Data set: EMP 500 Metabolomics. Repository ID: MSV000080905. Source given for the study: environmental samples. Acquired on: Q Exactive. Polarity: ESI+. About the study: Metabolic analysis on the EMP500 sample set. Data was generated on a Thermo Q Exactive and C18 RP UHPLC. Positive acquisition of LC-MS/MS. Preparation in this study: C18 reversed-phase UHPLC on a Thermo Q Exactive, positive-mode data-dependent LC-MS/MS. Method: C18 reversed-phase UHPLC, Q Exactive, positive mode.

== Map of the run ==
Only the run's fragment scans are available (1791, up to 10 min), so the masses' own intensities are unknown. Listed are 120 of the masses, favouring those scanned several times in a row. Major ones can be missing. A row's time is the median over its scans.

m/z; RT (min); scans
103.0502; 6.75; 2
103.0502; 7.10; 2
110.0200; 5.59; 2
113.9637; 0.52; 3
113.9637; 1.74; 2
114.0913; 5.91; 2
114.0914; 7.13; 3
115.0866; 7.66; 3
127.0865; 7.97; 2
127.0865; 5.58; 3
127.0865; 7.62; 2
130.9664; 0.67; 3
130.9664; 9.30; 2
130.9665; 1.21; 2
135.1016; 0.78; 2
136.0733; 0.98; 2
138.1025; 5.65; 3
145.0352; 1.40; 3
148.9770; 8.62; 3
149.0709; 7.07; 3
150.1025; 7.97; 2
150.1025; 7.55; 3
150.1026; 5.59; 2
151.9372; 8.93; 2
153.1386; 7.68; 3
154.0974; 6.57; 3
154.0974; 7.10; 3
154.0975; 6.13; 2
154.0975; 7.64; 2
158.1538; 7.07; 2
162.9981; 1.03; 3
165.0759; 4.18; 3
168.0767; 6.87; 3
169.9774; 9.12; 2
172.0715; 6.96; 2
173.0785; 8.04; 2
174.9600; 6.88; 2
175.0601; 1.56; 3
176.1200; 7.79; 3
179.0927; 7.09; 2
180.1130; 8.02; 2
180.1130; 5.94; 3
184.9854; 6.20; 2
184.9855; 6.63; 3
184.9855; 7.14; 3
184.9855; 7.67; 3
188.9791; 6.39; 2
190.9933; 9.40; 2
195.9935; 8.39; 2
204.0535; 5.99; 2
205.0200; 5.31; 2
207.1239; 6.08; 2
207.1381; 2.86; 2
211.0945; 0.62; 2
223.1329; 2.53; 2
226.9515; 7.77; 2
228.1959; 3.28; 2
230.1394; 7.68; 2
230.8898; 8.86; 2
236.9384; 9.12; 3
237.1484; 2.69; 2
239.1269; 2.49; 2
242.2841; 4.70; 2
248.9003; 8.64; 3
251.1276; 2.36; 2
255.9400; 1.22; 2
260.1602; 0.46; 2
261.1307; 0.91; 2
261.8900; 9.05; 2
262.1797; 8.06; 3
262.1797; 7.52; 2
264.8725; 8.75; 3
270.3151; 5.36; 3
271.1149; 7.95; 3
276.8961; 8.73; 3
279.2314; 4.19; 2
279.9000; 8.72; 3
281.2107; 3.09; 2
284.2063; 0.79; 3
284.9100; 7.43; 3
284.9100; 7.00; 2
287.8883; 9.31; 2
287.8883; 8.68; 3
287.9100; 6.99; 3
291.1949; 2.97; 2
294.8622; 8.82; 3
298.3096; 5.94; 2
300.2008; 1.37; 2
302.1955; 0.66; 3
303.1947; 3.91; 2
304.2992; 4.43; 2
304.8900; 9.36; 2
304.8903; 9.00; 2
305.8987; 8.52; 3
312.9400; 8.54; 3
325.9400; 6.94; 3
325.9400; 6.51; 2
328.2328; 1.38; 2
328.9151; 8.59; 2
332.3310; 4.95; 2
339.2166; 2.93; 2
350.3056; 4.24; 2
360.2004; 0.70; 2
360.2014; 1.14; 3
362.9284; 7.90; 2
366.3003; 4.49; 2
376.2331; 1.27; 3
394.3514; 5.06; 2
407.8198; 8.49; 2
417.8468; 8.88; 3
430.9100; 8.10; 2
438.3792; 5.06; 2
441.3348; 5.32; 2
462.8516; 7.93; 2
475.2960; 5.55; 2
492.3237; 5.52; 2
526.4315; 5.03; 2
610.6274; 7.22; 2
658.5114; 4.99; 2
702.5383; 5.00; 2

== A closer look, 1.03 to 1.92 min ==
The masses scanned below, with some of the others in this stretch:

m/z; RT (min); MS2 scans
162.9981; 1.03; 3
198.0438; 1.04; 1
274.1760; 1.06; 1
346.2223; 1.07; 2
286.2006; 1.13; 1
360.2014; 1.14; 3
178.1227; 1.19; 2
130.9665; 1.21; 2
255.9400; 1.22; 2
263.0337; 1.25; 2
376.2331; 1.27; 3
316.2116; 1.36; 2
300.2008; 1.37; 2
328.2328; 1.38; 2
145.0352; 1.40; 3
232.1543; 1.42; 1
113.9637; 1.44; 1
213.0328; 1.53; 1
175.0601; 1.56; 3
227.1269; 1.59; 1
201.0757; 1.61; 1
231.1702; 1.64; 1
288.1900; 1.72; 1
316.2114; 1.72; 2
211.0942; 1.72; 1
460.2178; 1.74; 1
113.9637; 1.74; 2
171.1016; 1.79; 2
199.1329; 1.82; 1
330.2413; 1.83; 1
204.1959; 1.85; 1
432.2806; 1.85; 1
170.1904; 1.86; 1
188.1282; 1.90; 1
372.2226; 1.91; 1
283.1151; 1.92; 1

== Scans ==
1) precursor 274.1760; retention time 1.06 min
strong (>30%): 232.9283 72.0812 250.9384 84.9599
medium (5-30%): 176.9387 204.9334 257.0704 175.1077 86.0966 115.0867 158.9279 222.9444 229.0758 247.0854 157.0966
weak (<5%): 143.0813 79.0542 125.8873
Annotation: Likely formula C12H23N3O4 ([M+H]+, ion C12H24N3O4+). Much of the strong signal is not assigned to this ion.

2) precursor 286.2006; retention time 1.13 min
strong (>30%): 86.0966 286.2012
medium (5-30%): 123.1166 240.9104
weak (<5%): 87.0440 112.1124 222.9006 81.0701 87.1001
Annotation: Ion formula probably C15H28NO4+.
Peak assignments:
86.0966: C5H12N+
87.0440: C4H7O2+
112.1124: C7H14N+
123.1166: C9H15+
286.2012: C15H28NO4+ precursor

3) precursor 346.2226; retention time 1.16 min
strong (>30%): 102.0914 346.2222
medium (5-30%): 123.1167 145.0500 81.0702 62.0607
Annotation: Ion formula C17H32NO6+; adduct and structure open.
Peak assignments:
62.0607: C2H8NO+
81.0702: C6H9+
102.0914: C5H12NO+
123.1167: C9H15+
145.0500: C6H9O4+
346.2222: C17H32NO6+ precursor

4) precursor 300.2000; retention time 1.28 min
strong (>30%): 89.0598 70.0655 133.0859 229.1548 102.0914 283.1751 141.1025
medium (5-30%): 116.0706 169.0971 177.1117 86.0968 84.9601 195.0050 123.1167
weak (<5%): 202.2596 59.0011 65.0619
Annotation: Ion formula C12H30NO7+; adduct and structure open. Class: Organooxygen compounds.
Peak assignments:
89.0598: C4H9O2+
123.1167: C9H15+
133.0859: C6H13O3+
283.1751: C12H27O7+ (NH3 lost)

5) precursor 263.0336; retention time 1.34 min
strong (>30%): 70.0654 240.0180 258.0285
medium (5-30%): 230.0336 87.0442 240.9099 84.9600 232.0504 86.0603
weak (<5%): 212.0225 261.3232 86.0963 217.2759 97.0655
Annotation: Low-mass fragments fit 87.0442 C4H7O2+, 86.0603 C4H8NO+, 70.0654 C4H8N+. Commonly read as 70.0654 (proline immonium), though other structures fit. Formula: undetermined. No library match.

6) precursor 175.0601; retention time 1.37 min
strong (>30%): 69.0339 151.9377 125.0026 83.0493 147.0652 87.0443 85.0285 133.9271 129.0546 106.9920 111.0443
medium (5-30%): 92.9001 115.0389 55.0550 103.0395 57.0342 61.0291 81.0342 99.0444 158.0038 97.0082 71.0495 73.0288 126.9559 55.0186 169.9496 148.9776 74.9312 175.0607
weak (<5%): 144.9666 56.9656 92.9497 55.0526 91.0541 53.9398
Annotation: Ion formula C7H11O5+; adduct and structure open.
Peak assignments:
55.0186: C3H3O+
55.0550: C4H7+
57.0342: C3H5O+
61.0291: C2H5O2+
69.0339: C4H5O+
71.0495: C4H7O+
73.0288: C3H5O2+
81.0342: C5H5O+ (C2H6O4 lost)
83.0493: C5H7O+ (C2H4O4 lost)
85.0285: C4H5O2+ (C3H6O3 lost)
87.0443: C4H7O2+ (C3H4O3 lost)
99.0444: C5H7O2+ (C2H4O3 lost)
103.0395: C4H7O3+ (C3H4O2 lost)
111.0443: C6H7O2+ (CH2O2 + H2O lost)
115.0389: C5H7O3+ (C2H4O2 lost)
129.0546: C6H9O3+ (CH2O2 lost)
147.0652: C6H11O4+ (CO lost)
175.0607: C7H11O5+ precursor
Possible structures (probability):
O=COC1COC2C(O)COC12 as [M+H]+ 29%
O=COC(CO)C1OCC(O)C1O as [M+H-H2O]+ 6%
[2-(3,4-dihydroxyoxolan-2-yl)-2-hydroxyethyl] formate, O=COCC(O)C1OCC(O)C1O as [M+H-H2O]+ 3%
not listed 62%

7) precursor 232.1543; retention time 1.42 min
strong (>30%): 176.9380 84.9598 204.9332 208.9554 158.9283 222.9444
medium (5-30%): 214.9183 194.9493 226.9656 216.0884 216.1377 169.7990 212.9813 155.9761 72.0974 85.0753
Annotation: Reads as inorganic or metal-containing ion.

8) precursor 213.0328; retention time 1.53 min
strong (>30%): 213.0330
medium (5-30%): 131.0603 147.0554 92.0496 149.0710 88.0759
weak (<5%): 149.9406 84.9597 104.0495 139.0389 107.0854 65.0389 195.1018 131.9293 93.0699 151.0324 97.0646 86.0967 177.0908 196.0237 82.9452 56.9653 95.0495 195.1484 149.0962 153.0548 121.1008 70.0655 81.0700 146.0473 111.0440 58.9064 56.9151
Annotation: Likely formula C8H8N2O3S ([M+H]+, ion C8H9N2O3S+).
Peak assignments:
65.0389: C5H5+
81.0700: C6H9+
92.0496: C6H6N+
93.0699: C7H9+
95.0495: C6H7O+
97.0646: C6H9O+
104.0495: C7H6N+
111.0440: C6H7O2+
131.0603: C8H7N2+ (H2O3S lost)
139.0389: C7H7O3+ (CH2N2S lost)
147.0554: C8H7N2O+ (H2O2S lost)
149.0710: C8H9N2O+ (O2S lost)
151.0324: C7H7N2S+ (CH2O3 lost)
153.0548: C8H9O3+ (N2S lost)
213.0330: C8H9N2O3S+ precursor

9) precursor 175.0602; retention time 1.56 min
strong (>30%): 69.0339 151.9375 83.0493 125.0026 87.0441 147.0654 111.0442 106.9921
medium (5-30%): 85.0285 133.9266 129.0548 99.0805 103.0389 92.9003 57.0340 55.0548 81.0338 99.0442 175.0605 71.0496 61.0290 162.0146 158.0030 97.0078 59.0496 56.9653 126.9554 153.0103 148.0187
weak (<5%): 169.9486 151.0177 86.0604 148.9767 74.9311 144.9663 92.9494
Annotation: Ion formula C7H11O5+; adduct and structure open.
Peak assignments:
55.0548: C4H7+
57.0340: C3H5O+
59.0496: C3H7O+
61.0290: C2H5O2+
69.0339: C4H5O+
71.0496: C4H7O+
81.0338: C5H5O+ (C2H6O4 lost)
83.0493: C5H7O+ (C2H4O4 lost)
85.0285: C4H5O2+ (C3H6O3 lost)
87.0441: C4H7O2+ (C3H4O3 lost)
99.0442: C5H7O2+ (C2H4O3 lost)
103.0389: C4H7O3+ (C3H4O2 lost)
111.0442: C6H7O2+ (CH2O2 + H2O lost)
129.0548: C6H9O3+ (CH2O2 lost)
147.0654: C6H11O4+ (CO lost)
175.0605: C7H11O5+ precursor
Possible structures (probability):
O=COC1COC2C(O)COC12 as [M+H]+ 29%
O=COC(CO)C1OCC(O)C1O as [M+H-H2O]+ 6%
[2-(3,4-dihydroxyoxolan-2-yl)-2-hydroxyethyl] formate, O=COCC(O)C1OCC(O)C1O as [M+H-H2O]+ 3%
not listed 62%

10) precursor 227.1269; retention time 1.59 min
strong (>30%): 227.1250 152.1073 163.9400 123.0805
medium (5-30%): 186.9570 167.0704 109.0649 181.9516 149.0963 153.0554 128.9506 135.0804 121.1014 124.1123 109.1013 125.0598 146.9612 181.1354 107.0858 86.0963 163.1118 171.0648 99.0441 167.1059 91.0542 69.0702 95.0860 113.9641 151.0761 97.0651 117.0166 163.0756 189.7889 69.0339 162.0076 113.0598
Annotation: Mass differences fit C4H8 to 171.0648, C2H4O2 to 167.1059, CH2O2 + H2O to 163.1118. Low-mass fragments fit 163.1118 C11H15O+, 153.0554 C8H9O3+, 152.1073 C9H14NO+, 151.0761 C9H11O2+, 149.0963 C10H13O+, 135.0804 C9H11O+, 125.0598 C7H9O2+, 124.1123 C8H14N+, 123.0805 C8H11O+, 121.1014 C9H13+, 113.0598 C6H9O2+, 109.1013 C8H13+, 109.0649 C7H9O+, 107.0858 C8H11+, 99.0441 C5H7O2+, 97.0651 C6H9O+, 95.0860 C7H11+, 91.0542 C7H7+, 86.0963 C5H12N+, 69.0702 C5H9+, 69.0339 C4H5O+. Commonly read as 91.0542 (benzyl or tropylium), 86.0963 (leucine or isoleucine immonium), though other structures fit. Formula: undetermined. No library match.

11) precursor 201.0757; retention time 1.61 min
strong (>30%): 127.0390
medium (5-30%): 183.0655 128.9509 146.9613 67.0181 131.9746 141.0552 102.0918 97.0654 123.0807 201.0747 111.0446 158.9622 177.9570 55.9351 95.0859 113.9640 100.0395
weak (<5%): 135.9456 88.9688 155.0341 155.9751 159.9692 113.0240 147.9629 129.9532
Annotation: Ion formula C9H13O5+; adduct and structure open.
Peak assignments:
67.0181: C4H3O+
95.0859: C7H11+
97.0654: C6H9O+
111.0446: C6H7O2+ (C3H6O3 lost)
123.0807: C8H11O+ (CH2O4 lost)
127.0390: C6H7O3+ (C3H6O2 lost)
141.0552: C7H9O3+ (C2H4O2 lost)
183.0655: C9H11O4+ (H2O lost)
201.0747: C9H13O5+ precursor

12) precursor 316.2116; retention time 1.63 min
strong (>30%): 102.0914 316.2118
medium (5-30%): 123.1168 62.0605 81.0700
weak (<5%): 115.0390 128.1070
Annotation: Likely formula C16H29NO5 ([M+H]+, ion C16H30NO5+). Class: Fatty Acyls.
Peak assignments:
62.0605: C2H8NO+
81.0700: C6H9+
102.0914: C5H12NO+
123.1168: C9H15+
316.2118: C16H30NO5+ precursor
Possible structures for C16H29NO5 [M+H]+ (probability):
COC(=O)CCC(=O)OCCN1C(C)(C)CC(O)CC1(C)C 11%
CC1(C)CC(OC(=O)CCCC(=O)O)CC(C)(C)N1CCO (in silico) 3%
COC(=O)CCC(=O)OC1CC(C)(C)N(CCO)C(C)(C)C1 (in silico) 3%
not listed 83%

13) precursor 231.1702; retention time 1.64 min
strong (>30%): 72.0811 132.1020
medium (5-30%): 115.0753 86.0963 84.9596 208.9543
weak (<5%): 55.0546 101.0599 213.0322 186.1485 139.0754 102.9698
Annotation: Likely formula C11H22N2O3 ([M+H]+, ion C11H23N2O3+). Class: Carboxylic acids and derivatives.
Peak assignments:
55.0546: C4H7+
72.0811: C4H10N+
86.0963: C5H12N+
101.0599: C5H9O2+
115.0753: C6H11O2+
132.1020: C6H14NO2+ (C5H9NO lost)
Possible structures for C11H22N2O3 [M+H]+ (probability):
Valylleucine, CC(C)CC(NC(=O)C(N)C(C)C)C(=O)O 8%
ValylIsoleucine, CCC(C)C(NC(=O)C(N)C(C)C)C(=O)O 5%
not listed 87%

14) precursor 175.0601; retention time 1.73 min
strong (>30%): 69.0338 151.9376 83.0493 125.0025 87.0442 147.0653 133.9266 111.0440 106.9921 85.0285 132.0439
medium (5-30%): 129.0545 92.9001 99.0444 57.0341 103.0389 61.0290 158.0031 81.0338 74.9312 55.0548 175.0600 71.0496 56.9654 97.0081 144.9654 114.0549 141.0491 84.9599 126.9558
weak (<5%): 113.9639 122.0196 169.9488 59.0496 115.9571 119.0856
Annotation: Ion formula C7H11O5+; adduct and structure open.
Peak assignments:
55.0548: C4H7+
57.0341: C3H5O+
59.0496: C3H7O+
61.0290: C2H5O2+
69.0338: C4H5O+
71.0496: C4H7O+
81.0338: C5H5O+ (C2H6O4 lost)
83.0493: C5H7O+ (C2H4O4 lost)
85.0285: C4H5O2+ (C3H6O3 lost)
87.0442: C4H7O2+ (C3H4O3 lost)
99.0444: C5H7O2+ (C2H4O3 lost)
103.0389: C4H7O3+ (C3H4O2 lost)
111.0440: C6H7O2+ (CH2O2 + H2O lost)
129.0545: C6H9O3+ (CH2O2 lost)
147.0653: C6H11O4+ (CO lost)
175.0600: C7H11O5+ precursor
Possible structures (probability):
O=COC1COC2C(O)COC12 as [M+H]+ 29%
O=COC(CO)C1OCC(O)C1O as [M+H-H2O]+ 6%
[2-(3,4-dihydroxyoxolan-2-yl)-2-hydroxyethyl] formate, O=COCC(O)C1OCC(O)C1O as [M+H-H2O]+ 3%
not listed 62%

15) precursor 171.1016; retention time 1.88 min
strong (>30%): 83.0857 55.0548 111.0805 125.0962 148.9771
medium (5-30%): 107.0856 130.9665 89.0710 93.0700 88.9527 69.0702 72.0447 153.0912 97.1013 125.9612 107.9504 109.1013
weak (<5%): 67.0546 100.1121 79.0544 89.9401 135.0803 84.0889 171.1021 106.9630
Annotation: Ion formula C9H15O3+; adduct and structure open.
Peak assignments:
55.0548: C4H7+
67.0546: C5H7+
69.0702: C5H9+
79.0544: C6H7+ (C3H8O3 lost)
83.0857: C6H11+ (C3H4O3 lost)
93.0700: C7H9+ (C2H6O3 lost)
97.1013: C7H13+ (C2H2O3 lost)
107.0856: C8H11+ (CH2O2 + H2O lost)
109.1013: C8H13+ (CH2O3 lost)
111.0805: C7H11O+ (C2H4O2 lost)
125.0962: C8H13O+ (CH2O2 lost)
153.0912: C9H13O2+ (H2O lost)
171.1021: C9H15O3+ precursor

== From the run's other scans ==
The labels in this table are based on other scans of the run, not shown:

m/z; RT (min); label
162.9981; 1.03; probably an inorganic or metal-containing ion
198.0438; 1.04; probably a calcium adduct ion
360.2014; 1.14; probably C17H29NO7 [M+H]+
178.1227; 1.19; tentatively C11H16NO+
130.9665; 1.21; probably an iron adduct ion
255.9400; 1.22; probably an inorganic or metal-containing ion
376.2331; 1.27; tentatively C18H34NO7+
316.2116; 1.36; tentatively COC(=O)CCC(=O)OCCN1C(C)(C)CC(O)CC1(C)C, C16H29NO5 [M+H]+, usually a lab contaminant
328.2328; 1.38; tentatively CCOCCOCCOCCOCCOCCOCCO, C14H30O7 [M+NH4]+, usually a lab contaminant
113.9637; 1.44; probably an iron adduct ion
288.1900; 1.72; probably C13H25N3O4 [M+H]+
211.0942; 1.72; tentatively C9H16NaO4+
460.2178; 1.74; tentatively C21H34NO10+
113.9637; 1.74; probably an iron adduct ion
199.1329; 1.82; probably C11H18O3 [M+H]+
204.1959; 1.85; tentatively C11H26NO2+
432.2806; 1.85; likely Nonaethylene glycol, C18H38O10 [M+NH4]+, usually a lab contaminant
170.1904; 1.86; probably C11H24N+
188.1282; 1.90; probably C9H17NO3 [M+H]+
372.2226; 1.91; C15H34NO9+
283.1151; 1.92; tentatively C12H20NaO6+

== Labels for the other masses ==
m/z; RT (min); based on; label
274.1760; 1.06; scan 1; probably C12H23N3O4 [M+H]+ (the spectrum may be mixed)
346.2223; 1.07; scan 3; C17H32NO6+
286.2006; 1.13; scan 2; tentatively C15H28NO4+
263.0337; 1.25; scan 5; no label
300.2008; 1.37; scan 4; C12H30NO7+
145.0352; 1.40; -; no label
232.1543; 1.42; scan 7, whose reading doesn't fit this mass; no label
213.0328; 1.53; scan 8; probably C8H8N2O3S [M+H]+
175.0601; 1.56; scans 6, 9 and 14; C7H11O5+
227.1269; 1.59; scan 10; no label
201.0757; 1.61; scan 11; C9H13O5+
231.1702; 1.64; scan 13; probably C11H22N2O3 [M+H]+
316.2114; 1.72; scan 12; probably C16H29NO5 [M+H]+
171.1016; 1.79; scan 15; C9H15O3+
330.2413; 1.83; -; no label